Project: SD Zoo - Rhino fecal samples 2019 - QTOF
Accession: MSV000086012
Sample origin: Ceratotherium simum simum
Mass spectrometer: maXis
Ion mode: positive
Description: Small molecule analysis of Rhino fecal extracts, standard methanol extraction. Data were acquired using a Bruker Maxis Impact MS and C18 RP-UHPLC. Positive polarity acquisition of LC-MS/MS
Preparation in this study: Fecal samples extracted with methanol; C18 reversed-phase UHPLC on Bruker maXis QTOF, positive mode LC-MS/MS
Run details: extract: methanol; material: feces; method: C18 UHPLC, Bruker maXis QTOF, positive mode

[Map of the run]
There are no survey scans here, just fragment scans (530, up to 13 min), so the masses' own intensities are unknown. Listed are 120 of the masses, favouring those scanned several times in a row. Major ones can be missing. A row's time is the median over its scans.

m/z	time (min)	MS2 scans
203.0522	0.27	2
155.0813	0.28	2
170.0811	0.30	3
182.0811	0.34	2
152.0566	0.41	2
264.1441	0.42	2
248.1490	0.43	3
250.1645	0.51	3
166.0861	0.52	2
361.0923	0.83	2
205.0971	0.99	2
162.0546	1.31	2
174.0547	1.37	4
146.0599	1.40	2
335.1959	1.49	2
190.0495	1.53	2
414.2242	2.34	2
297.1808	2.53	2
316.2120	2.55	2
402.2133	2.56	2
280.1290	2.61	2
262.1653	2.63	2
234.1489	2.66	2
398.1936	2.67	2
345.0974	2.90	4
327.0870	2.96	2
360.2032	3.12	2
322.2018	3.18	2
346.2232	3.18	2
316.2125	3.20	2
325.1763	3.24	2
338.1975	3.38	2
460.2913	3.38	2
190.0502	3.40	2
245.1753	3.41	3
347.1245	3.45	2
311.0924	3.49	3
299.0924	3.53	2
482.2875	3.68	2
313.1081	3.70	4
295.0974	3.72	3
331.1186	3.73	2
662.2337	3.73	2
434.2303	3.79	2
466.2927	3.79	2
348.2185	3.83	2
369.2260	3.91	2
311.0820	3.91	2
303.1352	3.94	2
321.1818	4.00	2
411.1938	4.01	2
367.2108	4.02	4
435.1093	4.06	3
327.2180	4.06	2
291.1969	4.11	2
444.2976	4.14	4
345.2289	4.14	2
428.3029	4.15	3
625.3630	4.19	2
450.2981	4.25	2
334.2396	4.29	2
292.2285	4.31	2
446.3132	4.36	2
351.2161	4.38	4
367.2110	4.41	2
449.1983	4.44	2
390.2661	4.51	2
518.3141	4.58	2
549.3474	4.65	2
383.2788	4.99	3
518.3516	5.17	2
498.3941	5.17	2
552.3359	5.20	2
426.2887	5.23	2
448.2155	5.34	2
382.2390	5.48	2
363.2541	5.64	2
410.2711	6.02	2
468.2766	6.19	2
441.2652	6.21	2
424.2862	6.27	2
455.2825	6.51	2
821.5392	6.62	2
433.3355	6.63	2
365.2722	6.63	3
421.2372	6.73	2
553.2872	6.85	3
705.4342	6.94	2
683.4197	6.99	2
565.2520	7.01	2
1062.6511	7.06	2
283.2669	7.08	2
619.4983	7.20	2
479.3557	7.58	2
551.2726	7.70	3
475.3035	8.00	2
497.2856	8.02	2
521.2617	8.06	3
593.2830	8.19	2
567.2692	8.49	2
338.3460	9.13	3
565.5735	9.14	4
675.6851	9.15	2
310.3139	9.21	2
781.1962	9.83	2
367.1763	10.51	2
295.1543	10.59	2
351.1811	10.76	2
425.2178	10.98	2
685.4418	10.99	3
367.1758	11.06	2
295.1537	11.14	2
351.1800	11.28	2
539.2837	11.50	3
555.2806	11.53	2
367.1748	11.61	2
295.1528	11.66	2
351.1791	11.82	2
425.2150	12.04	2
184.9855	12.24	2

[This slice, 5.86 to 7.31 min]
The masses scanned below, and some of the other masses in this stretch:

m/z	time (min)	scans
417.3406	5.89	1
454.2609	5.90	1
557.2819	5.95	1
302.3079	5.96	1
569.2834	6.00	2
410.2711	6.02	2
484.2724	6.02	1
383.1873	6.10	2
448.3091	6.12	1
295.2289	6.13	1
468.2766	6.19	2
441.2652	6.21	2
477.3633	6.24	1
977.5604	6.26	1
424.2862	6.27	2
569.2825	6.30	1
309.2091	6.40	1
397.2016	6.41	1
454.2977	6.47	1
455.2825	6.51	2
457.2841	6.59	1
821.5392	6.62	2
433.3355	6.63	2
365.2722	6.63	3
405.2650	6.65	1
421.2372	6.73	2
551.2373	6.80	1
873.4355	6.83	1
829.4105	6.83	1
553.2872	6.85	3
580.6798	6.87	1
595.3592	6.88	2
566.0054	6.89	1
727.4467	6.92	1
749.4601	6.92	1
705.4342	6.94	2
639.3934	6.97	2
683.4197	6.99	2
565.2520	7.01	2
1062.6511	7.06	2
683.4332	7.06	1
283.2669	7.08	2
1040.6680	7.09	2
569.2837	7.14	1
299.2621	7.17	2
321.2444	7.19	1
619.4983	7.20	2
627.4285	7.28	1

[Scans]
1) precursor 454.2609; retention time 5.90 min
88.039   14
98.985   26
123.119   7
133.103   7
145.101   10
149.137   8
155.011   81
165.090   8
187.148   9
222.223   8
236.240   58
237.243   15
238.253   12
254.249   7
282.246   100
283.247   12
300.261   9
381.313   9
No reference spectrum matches. No formula scored well. Small ions: 145.101 C11H13+, 88.039 C3H6NO2+.

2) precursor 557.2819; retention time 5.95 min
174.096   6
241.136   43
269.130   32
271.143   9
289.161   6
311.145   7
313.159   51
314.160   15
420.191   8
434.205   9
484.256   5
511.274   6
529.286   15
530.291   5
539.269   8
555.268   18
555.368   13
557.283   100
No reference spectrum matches. No formula scored well. Neutral losses: H2O to 539.269, CO to 529.286, CH2O2 to 511.274.

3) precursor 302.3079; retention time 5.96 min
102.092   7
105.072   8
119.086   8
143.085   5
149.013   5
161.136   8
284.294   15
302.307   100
Tentative composition C18H40NO2+. A better scan would help confirm this.

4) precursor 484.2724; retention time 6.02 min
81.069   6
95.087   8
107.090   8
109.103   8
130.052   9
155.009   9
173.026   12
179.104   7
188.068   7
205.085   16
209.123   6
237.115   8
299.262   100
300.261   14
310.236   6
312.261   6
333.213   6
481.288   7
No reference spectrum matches. No formula scored well. Small ions: 95.087 C7H11+.

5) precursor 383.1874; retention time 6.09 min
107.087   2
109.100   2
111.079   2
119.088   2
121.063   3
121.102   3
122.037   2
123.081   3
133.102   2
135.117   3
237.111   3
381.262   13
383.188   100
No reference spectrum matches. No formula scored well. Small ions: 135.117 C10H15+, 133.102 C10H13+, 121.102 C9H13+.

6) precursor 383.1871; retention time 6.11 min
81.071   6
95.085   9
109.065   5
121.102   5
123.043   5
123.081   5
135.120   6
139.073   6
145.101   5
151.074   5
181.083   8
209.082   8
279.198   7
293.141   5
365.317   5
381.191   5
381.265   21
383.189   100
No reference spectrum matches. No formula scored well. Small ions: 145.101 C11H13+, 123.081 C8H11O+, 121.102 C9H13+, 95.085 C7H11+, 81.071 C6H9+.

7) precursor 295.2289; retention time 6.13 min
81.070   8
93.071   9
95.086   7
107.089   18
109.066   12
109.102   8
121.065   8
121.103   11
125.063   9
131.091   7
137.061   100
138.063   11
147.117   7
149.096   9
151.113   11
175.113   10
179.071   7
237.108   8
The ion is C18H31O3+.
Fragment ions:
- 81.070: C6H9+
- 95.086: C7H11+
- 109.066: C7H9O+
- 109.102: C8H13+
- 121.065: C8H9O+
- 137.061: C8H9O2+
- 147.117: C11H15+
- 149.096: C10H13O+
- 151.113: C10H15O+

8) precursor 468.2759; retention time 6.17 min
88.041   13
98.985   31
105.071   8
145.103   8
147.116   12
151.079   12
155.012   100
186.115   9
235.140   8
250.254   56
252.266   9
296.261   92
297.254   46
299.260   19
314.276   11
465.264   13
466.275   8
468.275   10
Tentatively the lipid LPS O-15:1 (C21H42NO8P, [M+H]+). A better scan would help confirm this.
Fragment ions:
- 98.985: H4O4P+
- 105.071: C8H9+
- 147.116: C11H15+
- 250.254: C17H32N+
- 299.260: C18H35O3+
- 468.275: C21H43NO8P+ precursor

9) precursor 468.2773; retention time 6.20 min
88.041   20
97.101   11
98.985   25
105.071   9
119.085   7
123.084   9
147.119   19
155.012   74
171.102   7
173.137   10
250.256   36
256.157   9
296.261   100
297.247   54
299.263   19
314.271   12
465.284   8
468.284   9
Tentative composition C25H42NO5S+.
Fragment ions:
- 88.041: C3H6NO2+
- 97.101: C7H13+
- 105.071: C8H9+
- 119.085: C9H11+
- 171.102: C9H15O3+
- 173.137: C10H21S+
- 314.271: C18H36NO3+

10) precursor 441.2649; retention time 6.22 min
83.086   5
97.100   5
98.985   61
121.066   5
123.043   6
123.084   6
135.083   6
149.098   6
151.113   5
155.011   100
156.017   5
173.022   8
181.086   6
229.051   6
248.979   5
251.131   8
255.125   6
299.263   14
Tentative composition C20H42O8P+.
Fragment ions:
- 83.086: C6H11+
- 97.100: C7H13+
- 98.985: H4O4P+
- 121.066: C8H9O+
- 155.011: C3H8O5P+
- 181.086: C10H13O3+

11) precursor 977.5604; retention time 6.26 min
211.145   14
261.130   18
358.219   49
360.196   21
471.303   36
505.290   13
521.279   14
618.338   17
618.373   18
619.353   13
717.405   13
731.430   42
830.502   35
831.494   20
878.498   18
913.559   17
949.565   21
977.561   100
[M+H]+ of C51H76N8O9S; a weak lead is Cyclolinopeptide E, CCC(C)C1NC(=O)C(Cc2ccccc2)NC(=O)C(C(C)CC)NC(=O)C2CCCN2C(=O)C(Cc2ccccc2)NC(=O)C(C(C)C)NC(=O)C(C(C)CC)NC(=O)C(CC[S+](C)[O-])NC1=O or something close to it. Class: Carboxylic acids and derivatives. A better scan would help confirm this.
Fragment ions:
- 831.494: C45H67N8O5S+
- 949.565: C50H77N8O8S+
- 977.561: C51H77N8O9S+ precursor

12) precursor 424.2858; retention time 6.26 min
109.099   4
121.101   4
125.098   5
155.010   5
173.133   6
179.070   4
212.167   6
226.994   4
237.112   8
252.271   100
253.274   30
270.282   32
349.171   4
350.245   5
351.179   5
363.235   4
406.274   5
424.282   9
Tentative composition C20H43NO6P+. A better scan would help confirm this. Some main peaks are unassigned, so the spectrum may be mixed.

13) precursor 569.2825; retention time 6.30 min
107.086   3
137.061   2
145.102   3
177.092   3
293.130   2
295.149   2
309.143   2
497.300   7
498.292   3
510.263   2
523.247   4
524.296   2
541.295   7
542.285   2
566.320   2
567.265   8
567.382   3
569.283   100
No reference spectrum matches. No formula scored well. Small ions: 145.102 C11H13+, 107.086 C8H11+.

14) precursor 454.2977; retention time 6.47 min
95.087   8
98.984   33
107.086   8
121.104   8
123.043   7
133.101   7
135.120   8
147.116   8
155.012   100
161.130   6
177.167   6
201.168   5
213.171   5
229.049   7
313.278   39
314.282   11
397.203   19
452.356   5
Tentative composition C28H40NO4+. A better scan would help confirm this.
Fragment ions:
- 95.087: C7H11+
- 107.086: C8H11+
- 123.043: C7H7O2+
- 133.101: C10H13+
- 147.116: C11H15+
- 229.049: C13H9O4+

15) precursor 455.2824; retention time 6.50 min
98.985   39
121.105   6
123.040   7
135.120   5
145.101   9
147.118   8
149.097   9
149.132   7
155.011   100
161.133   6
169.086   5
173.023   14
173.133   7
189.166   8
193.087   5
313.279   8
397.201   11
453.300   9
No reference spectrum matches. No formula scored well. Small ions: 173.133 C13H17+, 161.133 C12H17+.

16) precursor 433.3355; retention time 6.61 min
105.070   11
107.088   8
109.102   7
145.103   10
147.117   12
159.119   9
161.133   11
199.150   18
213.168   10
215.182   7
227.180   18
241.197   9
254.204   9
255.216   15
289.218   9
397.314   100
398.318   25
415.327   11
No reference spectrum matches. Formula candidates: C24H49O4S+, score 0.25. Neutral losses: H2O to 415.327, 2 H2O to 397.314. Small ions: 161.133 C12H17+, 147.117 C11H15+, 109.102 C8H13+, 105.070 C8H9+.

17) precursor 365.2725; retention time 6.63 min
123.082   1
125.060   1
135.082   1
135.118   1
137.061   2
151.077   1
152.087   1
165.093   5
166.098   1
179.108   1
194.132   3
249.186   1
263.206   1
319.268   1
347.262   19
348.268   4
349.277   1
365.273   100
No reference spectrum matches. Formula candidates: C19H41O4S+, score 0.11. Neutral losses: H2O to 347.262.

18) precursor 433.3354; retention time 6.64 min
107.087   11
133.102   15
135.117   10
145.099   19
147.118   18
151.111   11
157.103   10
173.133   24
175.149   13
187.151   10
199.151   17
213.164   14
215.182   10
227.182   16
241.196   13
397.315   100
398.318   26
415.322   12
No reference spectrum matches. Formula candidates: C24H49O4S+, score 0.29. Neutral losses: H2O to 415.322, 2 H2O to 397.315. Small ions: 173.133 C13H17+, 135.117 C10H15+, 133.102 C10H13+.

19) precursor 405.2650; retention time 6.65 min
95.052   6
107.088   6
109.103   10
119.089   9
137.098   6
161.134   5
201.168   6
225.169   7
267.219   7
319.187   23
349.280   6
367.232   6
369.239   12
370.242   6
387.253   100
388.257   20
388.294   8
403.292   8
Tentative composition C24H37O5+.
Fragment ions:
- 161.134: C12H17+
- 369.239: C24H33O3+
- 387.253: C24H35O4+

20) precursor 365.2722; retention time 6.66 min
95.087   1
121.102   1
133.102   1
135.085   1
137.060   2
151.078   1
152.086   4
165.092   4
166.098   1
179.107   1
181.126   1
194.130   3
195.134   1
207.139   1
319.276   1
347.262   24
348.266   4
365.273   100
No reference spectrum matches. Formula candidates: C19H41O4S+, score 0.15. Neutral losses: H2O to 347.262.

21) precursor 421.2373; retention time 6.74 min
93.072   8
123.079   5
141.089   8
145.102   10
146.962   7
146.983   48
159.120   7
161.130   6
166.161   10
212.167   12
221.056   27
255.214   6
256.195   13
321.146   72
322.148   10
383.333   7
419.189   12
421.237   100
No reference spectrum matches. No formula scored well. Small ions: 145.102 C11H13+.

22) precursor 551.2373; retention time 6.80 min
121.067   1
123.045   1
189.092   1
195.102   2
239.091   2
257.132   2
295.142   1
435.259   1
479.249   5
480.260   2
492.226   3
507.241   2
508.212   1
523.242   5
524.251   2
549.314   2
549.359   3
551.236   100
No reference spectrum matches. No formula scored well. Neutral losses: CO to 523.242. Small ions: 123.045 C7H7O2+.

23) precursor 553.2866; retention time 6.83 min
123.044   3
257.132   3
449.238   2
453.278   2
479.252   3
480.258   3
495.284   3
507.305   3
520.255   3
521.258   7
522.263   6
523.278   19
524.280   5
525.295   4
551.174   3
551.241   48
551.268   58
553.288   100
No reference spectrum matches. No formula scored well. Neutral losses: CH2O to 523.278, CH4O to 521.258.

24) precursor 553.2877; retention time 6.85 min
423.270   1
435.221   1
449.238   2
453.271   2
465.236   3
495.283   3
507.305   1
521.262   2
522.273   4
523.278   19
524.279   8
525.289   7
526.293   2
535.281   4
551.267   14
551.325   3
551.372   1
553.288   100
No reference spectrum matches. Formula candidates: C25H45O13+, score 0.17. Neutral losses: CO to 525.289, CH2O to 523.278, CH4O to 521.262.

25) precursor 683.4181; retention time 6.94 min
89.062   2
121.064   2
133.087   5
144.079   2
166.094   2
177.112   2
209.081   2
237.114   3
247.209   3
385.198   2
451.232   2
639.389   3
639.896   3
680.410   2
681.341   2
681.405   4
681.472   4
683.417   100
Tentative composition C36H55N6O7+. This spectrum alone may not be enough to confirm it.
Fragment ions:
- 121.064: C8H9O+
- 237.114: C14H13N4+
- 639.389: C34H51N6O6+
- 683.417: C36H55N6O7+ precursor

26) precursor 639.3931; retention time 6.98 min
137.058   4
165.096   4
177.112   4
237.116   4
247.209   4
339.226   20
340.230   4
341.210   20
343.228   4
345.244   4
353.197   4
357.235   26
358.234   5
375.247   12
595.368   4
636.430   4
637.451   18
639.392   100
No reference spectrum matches. No formula scored well.

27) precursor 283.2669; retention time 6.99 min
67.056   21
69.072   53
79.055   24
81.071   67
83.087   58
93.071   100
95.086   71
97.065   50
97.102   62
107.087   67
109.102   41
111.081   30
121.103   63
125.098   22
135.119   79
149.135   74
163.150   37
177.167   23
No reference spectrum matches. No formula scored well. Small ions: 83.087 C6H11+, 79.055 C6H7+.

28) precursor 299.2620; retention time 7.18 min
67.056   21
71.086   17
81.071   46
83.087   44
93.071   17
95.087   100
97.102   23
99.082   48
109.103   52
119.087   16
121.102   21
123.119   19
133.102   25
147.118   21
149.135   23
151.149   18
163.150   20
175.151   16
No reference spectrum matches. No formula scored well. Small ions: 97.102 C7H13+, 95.087 C7H11+, 93.071 C7H9+, 83.087 C6H11+, 81.071 C6H9+, 71.086 C5H11+.

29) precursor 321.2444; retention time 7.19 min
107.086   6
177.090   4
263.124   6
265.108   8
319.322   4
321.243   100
Tentative composition C20H33O3+. A better scan would help confirm this.

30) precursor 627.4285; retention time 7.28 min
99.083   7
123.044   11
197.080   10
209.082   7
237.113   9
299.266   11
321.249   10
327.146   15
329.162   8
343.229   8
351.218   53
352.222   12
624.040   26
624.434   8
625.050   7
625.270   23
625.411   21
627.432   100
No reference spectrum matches. No formula scored well.

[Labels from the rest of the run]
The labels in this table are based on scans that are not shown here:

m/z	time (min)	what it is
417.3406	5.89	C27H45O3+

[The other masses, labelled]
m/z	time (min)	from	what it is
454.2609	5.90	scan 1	not assigned
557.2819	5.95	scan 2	not assigned
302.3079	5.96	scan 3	tentatively C18H40NO2+
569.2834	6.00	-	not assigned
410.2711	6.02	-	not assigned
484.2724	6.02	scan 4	not assigned
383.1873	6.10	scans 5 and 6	not assigned
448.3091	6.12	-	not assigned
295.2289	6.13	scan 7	C18H31O3+
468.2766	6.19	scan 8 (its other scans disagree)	tentatively LPS O-15:1, C21H42NO8P [M+H]+
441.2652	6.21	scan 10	tentatively C20H42O8P+
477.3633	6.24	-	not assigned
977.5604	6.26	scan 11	tentatively Cyclolinopeptide E or an isomer, C51H76N8O9S [M+H]+
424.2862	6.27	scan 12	tentatively C20H43NO6P+ (the spectrum may be mixed)
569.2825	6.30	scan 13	not assigned
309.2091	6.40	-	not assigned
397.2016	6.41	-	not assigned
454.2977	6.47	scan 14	tentatively C28H40NO4+
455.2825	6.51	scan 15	not assigned
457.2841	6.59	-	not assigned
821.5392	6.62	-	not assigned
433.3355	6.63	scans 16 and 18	not assigned
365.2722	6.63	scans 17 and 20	not assigned
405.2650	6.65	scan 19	tentatively C24H37O5+
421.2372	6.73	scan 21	not assigned
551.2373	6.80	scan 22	not assigned
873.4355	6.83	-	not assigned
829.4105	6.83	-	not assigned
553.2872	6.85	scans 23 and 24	not assigned
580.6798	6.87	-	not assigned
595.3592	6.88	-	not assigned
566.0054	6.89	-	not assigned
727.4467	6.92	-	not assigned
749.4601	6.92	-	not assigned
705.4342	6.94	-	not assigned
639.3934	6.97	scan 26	not assigned
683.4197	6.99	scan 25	tentatively C36H55N6O7+
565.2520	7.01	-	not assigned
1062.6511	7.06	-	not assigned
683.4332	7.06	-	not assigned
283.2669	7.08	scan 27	not assigned
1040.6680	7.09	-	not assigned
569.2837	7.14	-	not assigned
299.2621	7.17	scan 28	not assigned
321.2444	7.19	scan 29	tentatively C20H33O3+
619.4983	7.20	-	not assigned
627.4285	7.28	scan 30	not assigned